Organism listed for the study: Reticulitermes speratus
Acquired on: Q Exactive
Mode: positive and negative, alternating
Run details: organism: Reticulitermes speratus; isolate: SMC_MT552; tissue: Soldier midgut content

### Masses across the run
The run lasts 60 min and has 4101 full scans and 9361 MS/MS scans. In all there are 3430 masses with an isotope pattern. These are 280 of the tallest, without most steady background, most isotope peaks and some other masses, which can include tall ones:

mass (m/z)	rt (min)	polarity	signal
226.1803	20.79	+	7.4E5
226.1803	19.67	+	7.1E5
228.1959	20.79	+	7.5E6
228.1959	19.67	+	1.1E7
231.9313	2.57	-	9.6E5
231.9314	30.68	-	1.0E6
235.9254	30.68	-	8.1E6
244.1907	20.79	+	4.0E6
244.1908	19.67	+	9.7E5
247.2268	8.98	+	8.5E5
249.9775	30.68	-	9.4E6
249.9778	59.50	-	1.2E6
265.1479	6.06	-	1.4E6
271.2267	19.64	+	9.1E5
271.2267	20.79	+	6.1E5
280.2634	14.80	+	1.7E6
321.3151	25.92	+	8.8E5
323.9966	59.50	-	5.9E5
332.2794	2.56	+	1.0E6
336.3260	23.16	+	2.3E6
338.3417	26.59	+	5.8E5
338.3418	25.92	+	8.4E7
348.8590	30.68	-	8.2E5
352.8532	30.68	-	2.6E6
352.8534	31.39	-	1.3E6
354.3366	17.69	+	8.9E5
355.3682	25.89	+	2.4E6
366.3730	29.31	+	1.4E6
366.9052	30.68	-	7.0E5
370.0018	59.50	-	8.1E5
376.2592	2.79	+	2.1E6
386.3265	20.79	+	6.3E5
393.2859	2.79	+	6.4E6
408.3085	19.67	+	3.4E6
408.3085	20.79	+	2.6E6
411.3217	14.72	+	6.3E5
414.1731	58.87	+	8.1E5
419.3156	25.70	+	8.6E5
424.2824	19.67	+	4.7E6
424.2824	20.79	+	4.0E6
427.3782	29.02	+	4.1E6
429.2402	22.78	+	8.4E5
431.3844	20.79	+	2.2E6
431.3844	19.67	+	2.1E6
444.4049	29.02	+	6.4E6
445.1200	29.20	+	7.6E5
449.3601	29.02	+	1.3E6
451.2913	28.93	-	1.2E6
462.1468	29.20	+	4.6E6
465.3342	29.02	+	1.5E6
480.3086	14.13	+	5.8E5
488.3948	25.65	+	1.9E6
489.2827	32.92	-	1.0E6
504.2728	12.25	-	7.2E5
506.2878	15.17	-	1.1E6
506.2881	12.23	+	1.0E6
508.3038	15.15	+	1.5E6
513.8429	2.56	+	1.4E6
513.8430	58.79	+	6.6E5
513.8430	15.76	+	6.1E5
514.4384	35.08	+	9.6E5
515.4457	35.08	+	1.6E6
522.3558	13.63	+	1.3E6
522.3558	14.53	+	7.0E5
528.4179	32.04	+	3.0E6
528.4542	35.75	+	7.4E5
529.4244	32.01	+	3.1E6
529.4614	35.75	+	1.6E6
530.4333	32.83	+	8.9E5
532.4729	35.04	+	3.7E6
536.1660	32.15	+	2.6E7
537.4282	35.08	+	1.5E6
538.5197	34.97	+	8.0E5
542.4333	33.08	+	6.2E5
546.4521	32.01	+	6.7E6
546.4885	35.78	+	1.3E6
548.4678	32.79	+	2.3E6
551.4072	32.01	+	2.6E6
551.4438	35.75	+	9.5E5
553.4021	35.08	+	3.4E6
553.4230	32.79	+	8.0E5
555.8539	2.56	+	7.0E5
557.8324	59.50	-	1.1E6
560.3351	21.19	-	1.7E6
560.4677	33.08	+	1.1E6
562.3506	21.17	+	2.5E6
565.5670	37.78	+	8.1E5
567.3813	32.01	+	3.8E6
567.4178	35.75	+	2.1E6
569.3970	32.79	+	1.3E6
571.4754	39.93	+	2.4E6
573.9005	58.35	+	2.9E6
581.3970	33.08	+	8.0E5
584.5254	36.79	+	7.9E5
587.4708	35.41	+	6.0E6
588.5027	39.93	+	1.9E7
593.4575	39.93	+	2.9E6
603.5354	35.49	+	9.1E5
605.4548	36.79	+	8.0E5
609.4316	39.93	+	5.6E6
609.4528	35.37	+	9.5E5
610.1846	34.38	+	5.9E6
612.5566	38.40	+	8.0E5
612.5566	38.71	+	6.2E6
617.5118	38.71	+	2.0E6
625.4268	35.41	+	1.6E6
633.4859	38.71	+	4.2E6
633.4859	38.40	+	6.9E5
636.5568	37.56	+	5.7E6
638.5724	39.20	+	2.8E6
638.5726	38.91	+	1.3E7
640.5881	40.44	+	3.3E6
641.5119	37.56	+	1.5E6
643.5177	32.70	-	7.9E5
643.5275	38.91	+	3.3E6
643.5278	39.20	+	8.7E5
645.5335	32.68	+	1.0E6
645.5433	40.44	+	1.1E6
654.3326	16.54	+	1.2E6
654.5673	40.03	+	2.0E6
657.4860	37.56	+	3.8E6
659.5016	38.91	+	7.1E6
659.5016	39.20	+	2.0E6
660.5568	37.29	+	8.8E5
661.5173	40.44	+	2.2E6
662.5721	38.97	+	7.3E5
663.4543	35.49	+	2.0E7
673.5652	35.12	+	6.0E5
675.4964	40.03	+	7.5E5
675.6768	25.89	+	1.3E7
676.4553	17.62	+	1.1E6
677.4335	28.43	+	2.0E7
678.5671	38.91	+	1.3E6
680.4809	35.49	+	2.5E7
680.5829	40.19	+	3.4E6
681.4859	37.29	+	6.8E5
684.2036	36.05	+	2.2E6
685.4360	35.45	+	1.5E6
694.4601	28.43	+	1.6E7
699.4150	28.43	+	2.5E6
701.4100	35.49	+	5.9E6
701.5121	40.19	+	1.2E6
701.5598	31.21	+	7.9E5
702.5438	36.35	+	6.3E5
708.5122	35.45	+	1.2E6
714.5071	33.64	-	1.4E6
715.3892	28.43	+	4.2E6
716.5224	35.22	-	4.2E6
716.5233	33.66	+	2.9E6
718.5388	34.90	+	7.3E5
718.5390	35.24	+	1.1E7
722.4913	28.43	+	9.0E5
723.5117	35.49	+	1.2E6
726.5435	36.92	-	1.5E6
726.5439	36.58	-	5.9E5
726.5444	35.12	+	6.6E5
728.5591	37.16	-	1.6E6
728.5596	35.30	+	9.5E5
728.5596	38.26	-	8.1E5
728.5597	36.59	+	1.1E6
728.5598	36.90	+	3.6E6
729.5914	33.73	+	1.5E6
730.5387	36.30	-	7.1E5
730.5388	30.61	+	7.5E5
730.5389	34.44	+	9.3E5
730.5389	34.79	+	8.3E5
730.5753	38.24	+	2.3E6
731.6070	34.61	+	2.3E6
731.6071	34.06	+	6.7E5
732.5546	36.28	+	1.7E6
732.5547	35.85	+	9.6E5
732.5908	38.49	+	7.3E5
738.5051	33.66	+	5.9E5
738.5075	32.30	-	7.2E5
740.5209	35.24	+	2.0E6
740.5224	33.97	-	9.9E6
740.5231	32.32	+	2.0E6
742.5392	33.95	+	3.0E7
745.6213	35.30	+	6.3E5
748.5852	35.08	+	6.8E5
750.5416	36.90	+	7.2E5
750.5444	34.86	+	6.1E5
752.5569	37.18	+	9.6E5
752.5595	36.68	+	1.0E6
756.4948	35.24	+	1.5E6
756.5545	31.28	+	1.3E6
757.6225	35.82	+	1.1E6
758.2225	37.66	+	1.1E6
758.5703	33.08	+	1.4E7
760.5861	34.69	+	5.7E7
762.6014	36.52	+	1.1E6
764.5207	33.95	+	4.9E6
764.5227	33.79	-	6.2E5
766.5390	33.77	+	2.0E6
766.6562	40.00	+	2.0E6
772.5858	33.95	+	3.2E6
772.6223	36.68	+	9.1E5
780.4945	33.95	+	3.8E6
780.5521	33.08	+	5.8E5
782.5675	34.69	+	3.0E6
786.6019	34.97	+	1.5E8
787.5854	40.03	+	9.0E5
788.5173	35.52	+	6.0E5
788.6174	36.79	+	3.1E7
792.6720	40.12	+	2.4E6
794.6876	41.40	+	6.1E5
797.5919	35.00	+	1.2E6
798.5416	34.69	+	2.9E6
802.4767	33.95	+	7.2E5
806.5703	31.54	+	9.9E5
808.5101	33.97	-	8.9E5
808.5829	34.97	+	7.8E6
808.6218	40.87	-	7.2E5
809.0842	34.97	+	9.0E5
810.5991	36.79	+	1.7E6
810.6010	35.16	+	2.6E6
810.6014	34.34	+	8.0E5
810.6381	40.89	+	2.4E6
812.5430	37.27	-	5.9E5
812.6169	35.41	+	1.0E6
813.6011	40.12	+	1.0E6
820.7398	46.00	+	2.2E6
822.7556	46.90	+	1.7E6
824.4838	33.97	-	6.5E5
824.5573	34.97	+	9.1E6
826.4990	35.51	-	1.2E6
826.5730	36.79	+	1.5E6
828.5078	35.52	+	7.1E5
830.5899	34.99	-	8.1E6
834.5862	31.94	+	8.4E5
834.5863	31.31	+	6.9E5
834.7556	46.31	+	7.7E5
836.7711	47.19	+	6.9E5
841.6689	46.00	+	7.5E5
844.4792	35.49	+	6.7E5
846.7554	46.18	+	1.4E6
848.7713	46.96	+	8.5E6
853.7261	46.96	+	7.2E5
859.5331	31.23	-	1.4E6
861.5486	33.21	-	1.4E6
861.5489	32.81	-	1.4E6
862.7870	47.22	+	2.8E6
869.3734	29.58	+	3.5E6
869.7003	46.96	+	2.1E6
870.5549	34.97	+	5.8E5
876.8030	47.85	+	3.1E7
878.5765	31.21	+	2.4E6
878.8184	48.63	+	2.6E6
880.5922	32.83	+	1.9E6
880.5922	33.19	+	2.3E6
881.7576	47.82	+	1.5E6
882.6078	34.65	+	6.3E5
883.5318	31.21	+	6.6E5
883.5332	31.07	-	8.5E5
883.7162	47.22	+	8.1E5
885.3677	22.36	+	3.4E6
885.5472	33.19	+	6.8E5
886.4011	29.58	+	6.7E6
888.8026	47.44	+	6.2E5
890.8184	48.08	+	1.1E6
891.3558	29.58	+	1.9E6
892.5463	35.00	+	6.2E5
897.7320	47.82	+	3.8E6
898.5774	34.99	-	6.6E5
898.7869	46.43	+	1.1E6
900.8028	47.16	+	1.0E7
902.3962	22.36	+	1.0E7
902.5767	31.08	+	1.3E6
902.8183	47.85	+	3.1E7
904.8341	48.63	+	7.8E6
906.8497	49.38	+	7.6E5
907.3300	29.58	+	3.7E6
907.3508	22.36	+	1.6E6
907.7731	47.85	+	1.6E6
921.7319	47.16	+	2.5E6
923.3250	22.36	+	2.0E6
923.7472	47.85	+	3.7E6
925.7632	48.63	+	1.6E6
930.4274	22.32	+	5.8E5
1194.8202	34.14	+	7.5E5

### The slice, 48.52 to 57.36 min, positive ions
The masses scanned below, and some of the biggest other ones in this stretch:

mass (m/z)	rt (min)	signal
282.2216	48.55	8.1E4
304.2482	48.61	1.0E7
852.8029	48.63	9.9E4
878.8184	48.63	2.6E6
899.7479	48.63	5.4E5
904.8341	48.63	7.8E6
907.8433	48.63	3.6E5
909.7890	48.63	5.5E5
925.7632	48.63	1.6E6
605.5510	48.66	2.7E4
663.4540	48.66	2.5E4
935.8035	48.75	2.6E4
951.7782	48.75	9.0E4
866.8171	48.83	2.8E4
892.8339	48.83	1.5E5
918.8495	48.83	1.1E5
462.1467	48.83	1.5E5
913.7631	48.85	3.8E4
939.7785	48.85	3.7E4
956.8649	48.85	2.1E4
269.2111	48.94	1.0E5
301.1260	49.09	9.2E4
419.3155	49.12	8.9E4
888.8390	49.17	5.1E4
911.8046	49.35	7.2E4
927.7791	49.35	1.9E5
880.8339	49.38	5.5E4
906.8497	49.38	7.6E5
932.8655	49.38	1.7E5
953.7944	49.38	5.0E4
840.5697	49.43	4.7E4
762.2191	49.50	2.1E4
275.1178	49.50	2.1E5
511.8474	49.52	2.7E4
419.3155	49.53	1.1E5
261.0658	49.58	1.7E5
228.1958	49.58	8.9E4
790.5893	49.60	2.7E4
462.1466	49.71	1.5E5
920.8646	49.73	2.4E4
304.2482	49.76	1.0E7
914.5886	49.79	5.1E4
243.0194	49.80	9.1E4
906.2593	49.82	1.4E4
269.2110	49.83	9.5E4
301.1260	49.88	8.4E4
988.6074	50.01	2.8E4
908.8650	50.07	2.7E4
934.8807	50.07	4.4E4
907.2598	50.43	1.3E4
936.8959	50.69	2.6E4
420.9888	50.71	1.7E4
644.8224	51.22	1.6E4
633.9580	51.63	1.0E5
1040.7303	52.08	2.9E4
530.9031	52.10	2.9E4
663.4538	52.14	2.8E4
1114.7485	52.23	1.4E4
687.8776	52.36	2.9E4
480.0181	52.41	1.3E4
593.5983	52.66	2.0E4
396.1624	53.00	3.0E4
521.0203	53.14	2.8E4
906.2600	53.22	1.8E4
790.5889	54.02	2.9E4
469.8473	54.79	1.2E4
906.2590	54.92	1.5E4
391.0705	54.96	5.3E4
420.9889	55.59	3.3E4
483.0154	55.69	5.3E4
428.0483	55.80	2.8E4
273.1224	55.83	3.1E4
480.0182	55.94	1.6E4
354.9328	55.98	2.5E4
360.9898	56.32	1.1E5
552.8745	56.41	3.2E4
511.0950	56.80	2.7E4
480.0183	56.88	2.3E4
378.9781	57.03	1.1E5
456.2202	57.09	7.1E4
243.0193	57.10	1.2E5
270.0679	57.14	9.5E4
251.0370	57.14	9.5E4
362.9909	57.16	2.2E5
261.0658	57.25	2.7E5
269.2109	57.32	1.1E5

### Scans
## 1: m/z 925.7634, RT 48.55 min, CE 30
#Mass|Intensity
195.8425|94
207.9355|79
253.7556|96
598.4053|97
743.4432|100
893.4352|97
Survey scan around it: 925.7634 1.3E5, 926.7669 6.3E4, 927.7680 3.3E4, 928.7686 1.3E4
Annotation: Ion formula C57H106KO6+; adduct and structure open. This ion alone may not settle the call. Some main peaks are unassigned, so the spectrum may be mixed.

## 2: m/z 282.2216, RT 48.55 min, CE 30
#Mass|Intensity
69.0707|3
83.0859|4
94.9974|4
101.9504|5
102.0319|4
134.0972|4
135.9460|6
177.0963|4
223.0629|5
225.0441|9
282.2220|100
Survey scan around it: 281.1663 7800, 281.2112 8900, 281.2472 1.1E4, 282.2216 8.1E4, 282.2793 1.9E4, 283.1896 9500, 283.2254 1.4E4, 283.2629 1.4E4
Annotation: Best ion formula, uncertain: C20H28N+. The call may need more than this one scan.

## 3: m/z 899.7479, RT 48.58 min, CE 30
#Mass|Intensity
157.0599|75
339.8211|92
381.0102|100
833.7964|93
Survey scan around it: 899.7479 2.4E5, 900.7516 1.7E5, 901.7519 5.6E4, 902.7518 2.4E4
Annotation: Ion formula C55H104KO6+; adduct and structure open. This ion alone may not settle the call. Some main peaks are unassigned, so the spectrum may be mixed.

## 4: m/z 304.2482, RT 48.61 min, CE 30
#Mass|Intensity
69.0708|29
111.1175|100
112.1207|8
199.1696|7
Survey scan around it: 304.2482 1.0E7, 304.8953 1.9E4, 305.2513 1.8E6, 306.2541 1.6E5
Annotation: [M+NH4]+ of C16H30O4, probably 2,2,4-Trimethyl-1,3-pentadienol diisobutyrate, CC(C)C(=O)OCC(C)(C)C(OC(=O)C(C)C)C(C)C. Class: Carboxylic acids and derivatives.
Structure candidates for C16H30O4 [M+NH4]+, most likely first: 2,2,4-Trimethyl-1,3-pentadienol diisobutyrate, CC(C)C(=O)OCC(C)(C)C(OC(=O)C(C)C)C(C)C (87%) | (3-butanoyloxy-2,2,4-trimethylpentyl) butanoate, CCCC(=O)OCC(C)(C)C(OC(=O)CCC)C(C)C (4%) | something else (9%)
Peak assignments: m/z 69.0708 C5H9+ | m/z 111.1175 C8H15+ | m/z 199.1696 C12H23O2+

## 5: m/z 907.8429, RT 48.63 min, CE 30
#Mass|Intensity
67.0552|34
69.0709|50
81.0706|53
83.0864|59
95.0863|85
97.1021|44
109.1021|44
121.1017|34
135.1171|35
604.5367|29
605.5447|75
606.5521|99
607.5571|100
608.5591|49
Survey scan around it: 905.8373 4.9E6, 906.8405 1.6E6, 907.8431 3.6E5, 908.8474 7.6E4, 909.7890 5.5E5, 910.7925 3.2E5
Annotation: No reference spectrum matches. No confident formula.

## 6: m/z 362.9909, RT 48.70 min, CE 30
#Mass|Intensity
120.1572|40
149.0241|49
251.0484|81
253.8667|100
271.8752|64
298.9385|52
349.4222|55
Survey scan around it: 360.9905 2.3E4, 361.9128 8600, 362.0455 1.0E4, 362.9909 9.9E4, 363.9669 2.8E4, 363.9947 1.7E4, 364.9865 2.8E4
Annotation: Reads as inorganic or metal-containing ion.

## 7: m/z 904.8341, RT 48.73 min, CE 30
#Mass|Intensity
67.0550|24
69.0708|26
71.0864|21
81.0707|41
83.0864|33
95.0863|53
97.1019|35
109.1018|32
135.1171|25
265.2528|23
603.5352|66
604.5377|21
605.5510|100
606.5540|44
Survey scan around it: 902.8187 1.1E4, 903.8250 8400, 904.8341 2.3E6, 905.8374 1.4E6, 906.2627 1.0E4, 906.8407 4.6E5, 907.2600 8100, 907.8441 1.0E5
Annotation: Elutes with scan 1, and together they fit one molecule, C57H106O6, as [M+K]+ there and [M+NH4]+ here. triacylglycerol; TG 54:2; C57H106O6; [M+NH4]+. Sum composition; the individual chains are not resolved.
Peak assignments: m/z 67.0550 C5H7+ | m/z 69.0708 C5H9+ | m/z 71.0864 C5H11+ | m/z 81.0707 C6H9+ | m/z 83.0864 C6H11+ | m/z 95.0863 C7H11+ | m/z 97.1019 C7H13+ | m/z 109.1018 C8H13+ | m/z 135.1171 C10H15+ | m/z 265.2528 C18H33O+ | m/z 603.5352 C39H71O4+ | m/z 605.5510 C39H73O4+

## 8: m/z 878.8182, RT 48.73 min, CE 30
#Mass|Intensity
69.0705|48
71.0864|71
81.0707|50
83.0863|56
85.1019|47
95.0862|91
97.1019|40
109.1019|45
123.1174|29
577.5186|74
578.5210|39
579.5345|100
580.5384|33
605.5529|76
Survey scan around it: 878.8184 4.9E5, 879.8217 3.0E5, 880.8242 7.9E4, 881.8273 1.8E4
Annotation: Level 3: TG 52:1 | C55H104O6 | [M+NH4]+.
Peak assignments: m/z 69.0705 C5H9+ | m/z 71.0864 C5H11+ | m/z 81.0707 C6H9+ | m/z 83.0863 C6H11+ | m/z 85.1019 C6H13+ | m/z 95.0862 C7H11+ | m/z 97.1019 C7H13+ | m/z 109.1019 C8H13+ | m/z 123.1174 C9H15+ | m/z 605.5529 C39H73O4+

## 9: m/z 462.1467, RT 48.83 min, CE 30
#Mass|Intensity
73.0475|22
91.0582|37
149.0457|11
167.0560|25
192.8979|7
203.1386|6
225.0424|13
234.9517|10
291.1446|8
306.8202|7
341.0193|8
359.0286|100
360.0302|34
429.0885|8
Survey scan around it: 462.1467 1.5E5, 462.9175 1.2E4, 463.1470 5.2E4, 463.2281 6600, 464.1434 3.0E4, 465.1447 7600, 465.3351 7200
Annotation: Reads as siloxane background ion.

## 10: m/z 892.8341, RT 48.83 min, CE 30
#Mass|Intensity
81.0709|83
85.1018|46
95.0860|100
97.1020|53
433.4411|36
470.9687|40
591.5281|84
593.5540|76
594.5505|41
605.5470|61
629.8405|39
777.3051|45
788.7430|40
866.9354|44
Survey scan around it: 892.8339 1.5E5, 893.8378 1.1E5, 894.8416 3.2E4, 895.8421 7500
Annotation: Best ion formula, uncertain: C56H110NO6+.

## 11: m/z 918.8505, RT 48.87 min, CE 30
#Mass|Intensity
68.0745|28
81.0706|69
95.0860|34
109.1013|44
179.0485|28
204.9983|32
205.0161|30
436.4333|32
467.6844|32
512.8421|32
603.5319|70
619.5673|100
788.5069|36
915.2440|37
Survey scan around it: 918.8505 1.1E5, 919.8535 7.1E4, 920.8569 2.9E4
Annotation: Ion formula C58H112NO6+; adduct and structure open. This scan alone may not settle the call.

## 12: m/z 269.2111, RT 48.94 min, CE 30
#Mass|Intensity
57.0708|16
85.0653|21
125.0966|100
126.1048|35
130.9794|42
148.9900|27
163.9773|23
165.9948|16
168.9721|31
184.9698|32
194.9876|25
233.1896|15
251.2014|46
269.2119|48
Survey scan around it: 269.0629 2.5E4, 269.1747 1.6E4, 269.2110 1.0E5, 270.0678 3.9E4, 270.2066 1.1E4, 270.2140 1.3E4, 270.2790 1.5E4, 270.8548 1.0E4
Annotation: Best ion formula, uncertain: C16H29O3+. This ion alone may not settle the call.

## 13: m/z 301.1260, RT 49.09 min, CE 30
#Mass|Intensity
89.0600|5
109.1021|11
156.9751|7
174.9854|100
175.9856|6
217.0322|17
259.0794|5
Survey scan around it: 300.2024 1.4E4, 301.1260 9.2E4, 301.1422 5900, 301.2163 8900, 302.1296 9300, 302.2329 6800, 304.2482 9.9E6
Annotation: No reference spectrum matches. Formula candidates: C12H22NaO7+ 0.49; C18H21O2S+ 0.13.

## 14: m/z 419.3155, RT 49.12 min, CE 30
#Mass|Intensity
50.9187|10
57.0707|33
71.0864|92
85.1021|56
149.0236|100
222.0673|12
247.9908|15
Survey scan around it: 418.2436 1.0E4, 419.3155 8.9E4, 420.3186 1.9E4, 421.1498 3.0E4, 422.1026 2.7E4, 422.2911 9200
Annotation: Likely formula C26H42O4 ([M+H]+, ion C26H43O4+). Class: Benzene and substituted derivatives.
Peak assignments: m/z 57.0707 C4H9+ | m/z 71.0864 C5H11+ | m/z 85.1021 C6H13+ | m/z 149.0236 C8H5O3+

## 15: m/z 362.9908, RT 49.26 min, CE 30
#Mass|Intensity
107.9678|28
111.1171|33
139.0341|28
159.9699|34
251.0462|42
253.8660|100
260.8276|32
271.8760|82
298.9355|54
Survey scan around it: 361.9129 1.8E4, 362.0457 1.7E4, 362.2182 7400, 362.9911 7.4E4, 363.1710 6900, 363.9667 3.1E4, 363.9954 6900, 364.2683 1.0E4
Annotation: Reads as inorganic or metal-containing ion.

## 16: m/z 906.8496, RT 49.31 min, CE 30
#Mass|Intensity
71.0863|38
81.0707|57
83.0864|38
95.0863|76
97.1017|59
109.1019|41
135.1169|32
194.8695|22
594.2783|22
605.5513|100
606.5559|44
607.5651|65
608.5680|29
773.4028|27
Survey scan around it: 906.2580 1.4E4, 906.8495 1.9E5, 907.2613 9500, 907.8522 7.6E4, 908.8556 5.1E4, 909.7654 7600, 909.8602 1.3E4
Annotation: [M+NH4]+ of TG 54:1, C57H108O6 (rule-based lipid annotation).
Peak assignments: m/z 71.0863 C5H11+ | m/z 81.0707 C6H9+ | m/z 83.0864 C6H11+ | m/z 95.0863 C7H11+ | m/z 97.1017 C7H13+ | m/z 109.1019 C8H13+ | m/z 135.1169 C10H15+ | m/z 605.5513 C39H73O4+

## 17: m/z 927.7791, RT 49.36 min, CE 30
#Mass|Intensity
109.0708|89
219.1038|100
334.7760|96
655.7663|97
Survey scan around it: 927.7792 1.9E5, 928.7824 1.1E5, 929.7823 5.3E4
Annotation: Comes out with scan 16, and together they fit one molecule, C57H108O6, as [M+NH4]+ there and [M+K]+ here. The ion is then C57H108KO6+.

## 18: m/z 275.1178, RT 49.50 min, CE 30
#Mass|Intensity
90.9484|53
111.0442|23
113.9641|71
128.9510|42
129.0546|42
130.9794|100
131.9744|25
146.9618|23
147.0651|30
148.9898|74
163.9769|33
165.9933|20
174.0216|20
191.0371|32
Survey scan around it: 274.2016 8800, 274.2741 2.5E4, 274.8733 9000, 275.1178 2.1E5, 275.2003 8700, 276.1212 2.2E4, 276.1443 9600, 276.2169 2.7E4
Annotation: Likely iron adduct ion: FeC11H25NO3+.

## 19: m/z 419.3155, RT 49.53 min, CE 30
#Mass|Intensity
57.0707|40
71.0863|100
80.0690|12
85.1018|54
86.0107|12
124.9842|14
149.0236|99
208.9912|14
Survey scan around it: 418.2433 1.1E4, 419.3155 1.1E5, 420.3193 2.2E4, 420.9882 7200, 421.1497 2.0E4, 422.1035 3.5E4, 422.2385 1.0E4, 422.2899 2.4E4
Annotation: Likely formula C26H42O4 ([M+H]+, ion C26H43O4+).
Peak assignments: m/z 57.0707 C4H9+ | m/z 71.0863 C5H11+ | m/z 85.1018 C6H13+ | m/z 149.0236 C8H5O3+

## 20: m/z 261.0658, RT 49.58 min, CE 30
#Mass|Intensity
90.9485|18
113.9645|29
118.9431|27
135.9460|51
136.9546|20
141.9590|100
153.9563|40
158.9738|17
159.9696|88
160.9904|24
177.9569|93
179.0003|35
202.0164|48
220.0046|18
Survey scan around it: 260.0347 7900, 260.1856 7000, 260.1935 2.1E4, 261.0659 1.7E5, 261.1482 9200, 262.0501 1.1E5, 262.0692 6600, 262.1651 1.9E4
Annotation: Likely iron adduct ion: FeC9H19NO4+.

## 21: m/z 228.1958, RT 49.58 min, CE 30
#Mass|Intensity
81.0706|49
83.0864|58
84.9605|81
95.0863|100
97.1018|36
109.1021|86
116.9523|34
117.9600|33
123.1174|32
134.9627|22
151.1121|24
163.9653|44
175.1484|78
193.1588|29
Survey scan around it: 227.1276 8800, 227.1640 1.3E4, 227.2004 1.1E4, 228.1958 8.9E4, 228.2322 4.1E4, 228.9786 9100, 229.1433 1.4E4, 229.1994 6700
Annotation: Tentatively 1-(heptan-2-ylamino)cyclopentane-1-carboxylic acid, CCCCCC(C)NC1(C(=O)O)CCCC1 or a related isomer (C13H25NO2, [M+H]+). Class: Carboxylic acids and derivatives.
Structure candidates for C13H25NO2 [M+H]+, most likely first: 1-(heptan-2-ylamino)cyclopentane-1-carboxylic acid, CCCCCC(C)NC1(C(=O)O)CCCC1 (47%) | something else (53%)
Peak assignments: m/z 81.0706 C6H9+ | m/z 83.0864 C6H11+ | m/z 95.0863 C7H11+ | m/z 97.1018 C7H13+ | m/z 109.1021 C8H13+ | m/z 123.1174 C9H15+ | m/z 151.1121 C10H15O+ | m/z 175.1484 C13H19+ loss of 2 H2O + NH3 | m/z 193.1588 C13H21O+ loss of H2O + NH3

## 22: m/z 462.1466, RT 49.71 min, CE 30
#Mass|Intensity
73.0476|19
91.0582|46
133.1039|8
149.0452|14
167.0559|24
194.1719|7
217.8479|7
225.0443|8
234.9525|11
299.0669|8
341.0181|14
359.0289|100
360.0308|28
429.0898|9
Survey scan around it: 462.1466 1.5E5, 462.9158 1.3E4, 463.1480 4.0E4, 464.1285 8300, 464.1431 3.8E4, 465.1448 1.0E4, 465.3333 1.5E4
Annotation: Reads as siloxane background ion.

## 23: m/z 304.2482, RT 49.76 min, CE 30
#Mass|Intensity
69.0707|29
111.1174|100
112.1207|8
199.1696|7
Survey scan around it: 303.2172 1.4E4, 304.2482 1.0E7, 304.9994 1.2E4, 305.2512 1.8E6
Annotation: [M+NH4]+ of C16H30O4, probably 2,2,4-Trimethyl-1,3-pentadienol diisobutyrate, CC(C)C(=O)OCC(C)(C)C(OC(=O)C(C)C)C(C)C. Class: Carboxylic acids and derivatives.
Structure candidates for C16H30O4 [M+NH4]+, most likely first: 2,2,4-Trimethyl-1,3-pentadienol diisobutyrate, CC(C)C(=O)OCC(C)(C)C(OC(=O)C(C)C)C(C)C (87%) | (3-butanoyloxy-2,2,4-trimethylpentyl) butanoate, CCCC(=O)OCC(C)(C)C(OC(=O)CCC)C(C)C (4%) | something else (9%)
Peak assignments: m/z 69.0707 C5H9+ | m/z 111.1174 C8H15+ | m/z 199.1696 C12H23O2+

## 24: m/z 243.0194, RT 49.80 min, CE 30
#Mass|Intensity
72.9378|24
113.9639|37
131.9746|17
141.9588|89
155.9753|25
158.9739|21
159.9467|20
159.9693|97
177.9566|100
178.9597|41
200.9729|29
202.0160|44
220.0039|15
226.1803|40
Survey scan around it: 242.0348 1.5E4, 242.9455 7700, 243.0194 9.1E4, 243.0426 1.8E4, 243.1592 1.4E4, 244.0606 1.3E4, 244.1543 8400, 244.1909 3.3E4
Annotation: Reads as inorganic or metal-containing ion.

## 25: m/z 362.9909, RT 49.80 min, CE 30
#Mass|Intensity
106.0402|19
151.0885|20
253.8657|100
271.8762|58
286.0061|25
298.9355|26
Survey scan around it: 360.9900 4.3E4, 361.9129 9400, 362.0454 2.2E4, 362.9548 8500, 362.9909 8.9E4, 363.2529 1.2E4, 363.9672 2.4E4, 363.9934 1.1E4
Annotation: Reads as inorganic or metal-containing ion.

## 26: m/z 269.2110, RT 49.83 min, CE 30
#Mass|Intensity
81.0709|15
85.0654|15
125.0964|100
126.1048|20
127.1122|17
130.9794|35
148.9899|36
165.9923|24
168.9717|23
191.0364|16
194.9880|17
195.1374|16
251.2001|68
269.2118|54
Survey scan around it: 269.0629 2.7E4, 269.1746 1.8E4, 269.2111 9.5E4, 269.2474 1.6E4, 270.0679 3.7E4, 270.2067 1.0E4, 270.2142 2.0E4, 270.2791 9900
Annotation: Ion formula C16H29O3+; adduct and structure open. This ion alone may not settle the call.

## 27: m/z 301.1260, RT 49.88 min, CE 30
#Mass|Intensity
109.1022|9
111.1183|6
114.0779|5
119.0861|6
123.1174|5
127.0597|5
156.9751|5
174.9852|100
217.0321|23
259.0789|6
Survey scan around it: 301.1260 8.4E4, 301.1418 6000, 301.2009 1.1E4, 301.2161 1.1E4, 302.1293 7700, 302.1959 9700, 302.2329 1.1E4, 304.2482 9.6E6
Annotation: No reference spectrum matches. Formula candidates: C12H22NaO7+ 0.50. The first would be C12H22O7 as [M+Na]+. If C12H22NaO7+: fragments: 259.0789 C9H16NaO7+, 217.0321 C6H10NaO7+, 156.9751 C3H2NaO6+, 123.1174 C9H15+, 119.0861 C9H11+, 109.1022 C8H13+.

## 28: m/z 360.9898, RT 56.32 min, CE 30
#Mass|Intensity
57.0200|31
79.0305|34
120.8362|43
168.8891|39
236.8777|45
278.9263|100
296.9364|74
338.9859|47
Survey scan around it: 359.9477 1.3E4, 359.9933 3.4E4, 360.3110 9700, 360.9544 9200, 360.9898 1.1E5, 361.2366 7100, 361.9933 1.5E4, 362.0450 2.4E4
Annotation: Reads as inorganic or metal-containing ion.

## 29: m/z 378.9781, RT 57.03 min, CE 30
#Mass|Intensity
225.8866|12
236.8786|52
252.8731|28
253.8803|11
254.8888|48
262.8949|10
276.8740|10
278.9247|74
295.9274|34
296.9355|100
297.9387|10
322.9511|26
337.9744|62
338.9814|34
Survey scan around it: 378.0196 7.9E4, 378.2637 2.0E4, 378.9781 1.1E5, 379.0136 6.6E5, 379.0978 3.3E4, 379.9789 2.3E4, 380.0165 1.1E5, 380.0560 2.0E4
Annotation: Reads as inorganic or metal-containing ion. The spectrum may be mixed.

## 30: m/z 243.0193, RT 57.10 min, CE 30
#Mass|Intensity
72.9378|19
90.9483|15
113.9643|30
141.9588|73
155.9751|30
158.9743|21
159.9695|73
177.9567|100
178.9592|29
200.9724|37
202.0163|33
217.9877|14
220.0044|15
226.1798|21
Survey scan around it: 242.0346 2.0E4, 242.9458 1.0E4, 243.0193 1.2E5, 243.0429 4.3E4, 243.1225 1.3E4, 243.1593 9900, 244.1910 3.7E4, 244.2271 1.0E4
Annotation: Reads as inorganic or metal-containing ion.

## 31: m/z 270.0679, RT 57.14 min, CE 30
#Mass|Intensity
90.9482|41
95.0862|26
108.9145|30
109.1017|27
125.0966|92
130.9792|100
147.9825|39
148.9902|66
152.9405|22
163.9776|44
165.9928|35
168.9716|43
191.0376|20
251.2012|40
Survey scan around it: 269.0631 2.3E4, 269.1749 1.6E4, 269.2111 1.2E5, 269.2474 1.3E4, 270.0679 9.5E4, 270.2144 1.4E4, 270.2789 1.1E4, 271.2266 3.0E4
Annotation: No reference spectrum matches. No confident formula.

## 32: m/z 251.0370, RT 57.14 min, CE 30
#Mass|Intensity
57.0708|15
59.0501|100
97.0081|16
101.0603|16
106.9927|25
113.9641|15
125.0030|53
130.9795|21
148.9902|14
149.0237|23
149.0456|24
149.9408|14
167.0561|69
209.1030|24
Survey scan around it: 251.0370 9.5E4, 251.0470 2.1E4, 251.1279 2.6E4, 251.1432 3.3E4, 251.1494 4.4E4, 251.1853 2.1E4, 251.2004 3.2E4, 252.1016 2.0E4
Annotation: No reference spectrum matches. No confident formula. The spectrum may be mixed.

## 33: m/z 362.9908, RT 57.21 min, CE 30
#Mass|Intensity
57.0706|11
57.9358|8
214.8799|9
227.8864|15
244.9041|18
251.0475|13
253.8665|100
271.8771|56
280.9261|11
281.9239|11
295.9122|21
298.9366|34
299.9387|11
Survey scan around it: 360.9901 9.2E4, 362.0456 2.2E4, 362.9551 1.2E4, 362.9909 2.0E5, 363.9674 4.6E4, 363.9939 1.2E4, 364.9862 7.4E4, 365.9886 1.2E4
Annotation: Reads as inorganic or metal-containing ion.

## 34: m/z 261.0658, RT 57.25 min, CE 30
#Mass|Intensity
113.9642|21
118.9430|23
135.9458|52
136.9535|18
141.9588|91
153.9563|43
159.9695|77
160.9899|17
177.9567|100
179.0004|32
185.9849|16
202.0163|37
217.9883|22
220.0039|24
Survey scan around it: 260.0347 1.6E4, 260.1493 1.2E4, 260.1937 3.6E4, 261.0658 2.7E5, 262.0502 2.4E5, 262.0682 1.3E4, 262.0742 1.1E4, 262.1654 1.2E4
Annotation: Likely iron adduct ion: FeC9H19NO4+.

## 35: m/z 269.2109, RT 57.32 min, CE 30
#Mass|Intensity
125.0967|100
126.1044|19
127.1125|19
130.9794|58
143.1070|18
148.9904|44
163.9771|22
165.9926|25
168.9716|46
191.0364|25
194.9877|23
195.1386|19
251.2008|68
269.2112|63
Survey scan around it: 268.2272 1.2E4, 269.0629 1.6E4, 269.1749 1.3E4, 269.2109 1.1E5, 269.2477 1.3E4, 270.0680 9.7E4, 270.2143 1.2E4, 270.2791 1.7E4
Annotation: Best ion formula, uncertain: C16H29O3+. This ion alone may not settle the call. Some main peaks are unassigned, so the spectrum may be mixed.

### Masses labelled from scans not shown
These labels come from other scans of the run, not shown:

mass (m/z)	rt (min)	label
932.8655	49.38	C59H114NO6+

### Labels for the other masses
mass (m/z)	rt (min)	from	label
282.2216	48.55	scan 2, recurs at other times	tentatively C20H28N+ (perhaps background, or a peak's tail)
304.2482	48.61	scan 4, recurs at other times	likely 2,2,4-Trimethyl-1,3-pentadienol diisobutyrate, C16H30O4 [M+NH4]+, usually a lab contaminant (perhaps background, or a peak's tail)
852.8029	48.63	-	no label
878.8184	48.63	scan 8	TG 52:1, C55H104O6 [M+NH4]+
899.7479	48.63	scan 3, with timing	probably [M+K]+ of the molecule that gives 878.8184 (TG 52:1)
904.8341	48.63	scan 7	TG 54:2, C57H106O6 [M+NH4]+
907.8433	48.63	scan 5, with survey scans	probably an isotope peak of 904.8341
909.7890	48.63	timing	probably [M+Na]+ of the molecule that gives 904.8341 (TG 54:2)
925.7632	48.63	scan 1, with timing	probably [M+K]+ of the molecule that gives 904.8341 (TG 54:2)
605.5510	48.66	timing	probably an in-source fragment of the molecule that gives 904.8341 (TG 54:2)
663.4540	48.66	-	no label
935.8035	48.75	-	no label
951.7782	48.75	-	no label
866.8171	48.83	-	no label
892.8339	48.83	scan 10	tentatively C56H110NO6+
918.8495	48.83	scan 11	probably C58H112NO6+
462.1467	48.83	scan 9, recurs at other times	probably a siloxane background ion (perhaps background, or a peak's tail)
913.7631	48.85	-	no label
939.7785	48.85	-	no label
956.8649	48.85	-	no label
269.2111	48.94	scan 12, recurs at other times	tentatively C16H29O3+ (perhaps background, or a peak's tail)
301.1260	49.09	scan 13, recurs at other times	no label (perhaps background, or a peak's tail)
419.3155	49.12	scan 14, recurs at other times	probably C26H42O4 [M+H]+ (perhaps background, or a peak's tail)
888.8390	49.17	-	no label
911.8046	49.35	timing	probably [M+Na]+ of the molecule that gives 906.8497 (TG 54:1)
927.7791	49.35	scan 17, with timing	probably [M+K]+ of the molecule that gives 906.8497 (TG 54:1)
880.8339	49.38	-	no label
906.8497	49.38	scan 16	TG 54:1, C57H108O6 [M+NH4]+
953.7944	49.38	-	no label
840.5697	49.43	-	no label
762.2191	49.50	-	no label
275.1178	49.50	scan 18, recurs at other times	probably an iron adduct ion (perhaps background, or a peak's tail)
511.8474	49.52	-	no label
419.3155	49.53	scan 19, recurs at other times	probably C26H42O4 [M+H]+ (perhaps background, or a peak's tail)
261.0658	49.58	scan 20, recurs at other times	probably an iron adduct ion (perhaps background, or a peak's tail)
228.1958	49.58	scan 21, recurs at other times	tentatively 1-(heptan-2-ylamino)cyclopentane-1-carboxylic acid or an isomer, C13H25NO2 [M+H]+ (perhaps background, or a peak's tail)
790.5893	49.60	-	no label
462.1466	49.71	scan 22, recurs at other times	probably a siloxane background ion (perhaps background, or a peak's tail)
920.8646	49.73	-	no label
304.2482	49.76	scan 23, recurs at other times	likely 2,2,4-Trimethyl-1,3-pentadienol diisobutyrate, C16H30O4 [M+NH4]+, usually a lab contaminant (perhaps background, or a peak's tail)
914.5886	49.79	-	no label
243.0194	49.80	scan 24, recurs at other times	probably an inorganic or metal-containing ion (perhaps background, or a peak's tail)
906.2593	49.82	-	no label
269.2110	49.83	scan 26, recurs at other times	probably C16H29O3+ (perhaps background, or a peak's tail)
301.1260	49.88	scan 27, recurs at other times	no label (perhaps background, or a peak's tail)
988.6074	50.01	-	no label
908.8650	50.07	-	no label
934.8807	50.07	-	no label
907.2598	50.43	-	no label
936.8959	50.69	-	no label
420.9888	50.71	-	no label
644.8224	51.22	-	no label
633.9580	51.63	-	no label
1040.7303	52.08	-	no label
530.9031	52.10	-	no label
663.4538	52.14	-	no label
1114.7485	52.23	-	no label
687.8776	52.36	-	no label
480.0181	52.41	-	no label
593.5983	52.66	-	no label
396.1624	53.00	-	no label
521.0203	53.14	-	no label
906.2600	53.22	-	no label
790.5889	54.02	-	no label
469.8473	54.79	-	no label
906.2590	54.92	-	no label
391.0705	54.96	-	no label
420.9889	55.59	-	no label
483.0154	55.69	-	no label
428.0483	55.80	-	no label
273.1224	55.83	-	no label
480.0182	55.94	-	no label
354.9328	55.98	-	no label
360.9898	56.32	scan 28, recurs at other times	probably an inorganic or metal-containing ion (perhaps background, or a peak's tail)
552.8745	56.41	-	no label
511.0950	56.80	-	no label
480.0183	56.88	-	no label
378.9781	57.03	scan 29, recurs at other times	probably an inorganic or metal-containing ion (perhaps background, or a peak's tail)
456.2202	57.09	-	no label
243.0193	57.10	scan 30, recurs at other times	probably an inorganic or metal-containing ion (perhaps background, or a peak's tail)
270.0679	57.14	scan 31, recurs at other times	no label (perhaps background, or a peak's tail)
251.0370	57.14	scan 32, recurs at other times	no label (perhaps background, or a peak's tail)
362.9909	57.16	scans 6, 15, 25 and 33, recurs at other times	probably an inorganic or metal-containing ion (perhaps background, or a peak's tail)
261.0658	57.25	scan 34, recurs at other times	probably an iron adduct ion (perhaps background, or a peak's tail)
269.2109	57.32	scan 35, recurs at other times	tentatively C16H29O3+ (the spectrum may be mixed) (perhaps background, or a peak's tail)

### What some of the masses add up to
- At 48.63 min, 4 masses probably come from one molecule, TG 54:2 (C57H106O6): 904.8341 [M+NH4]+, 909.7890 [M+Na]+, 925.7632 [M+K]+ and 605.5510 fragment.
- At 48.63 min, 2 masses probably come from one molecule, TG 52:1 (C55H104O6): 878.8184 [M+NH4]+ and 899.7479 [M+K]+.
- At 49.38 min, 3 masses probably come from one molecule, TG 54:1 (C57H108O6): 906.8497 [M+NH4]+, 911.8046 [M+Na]+ and 927.7791 [M+K]+.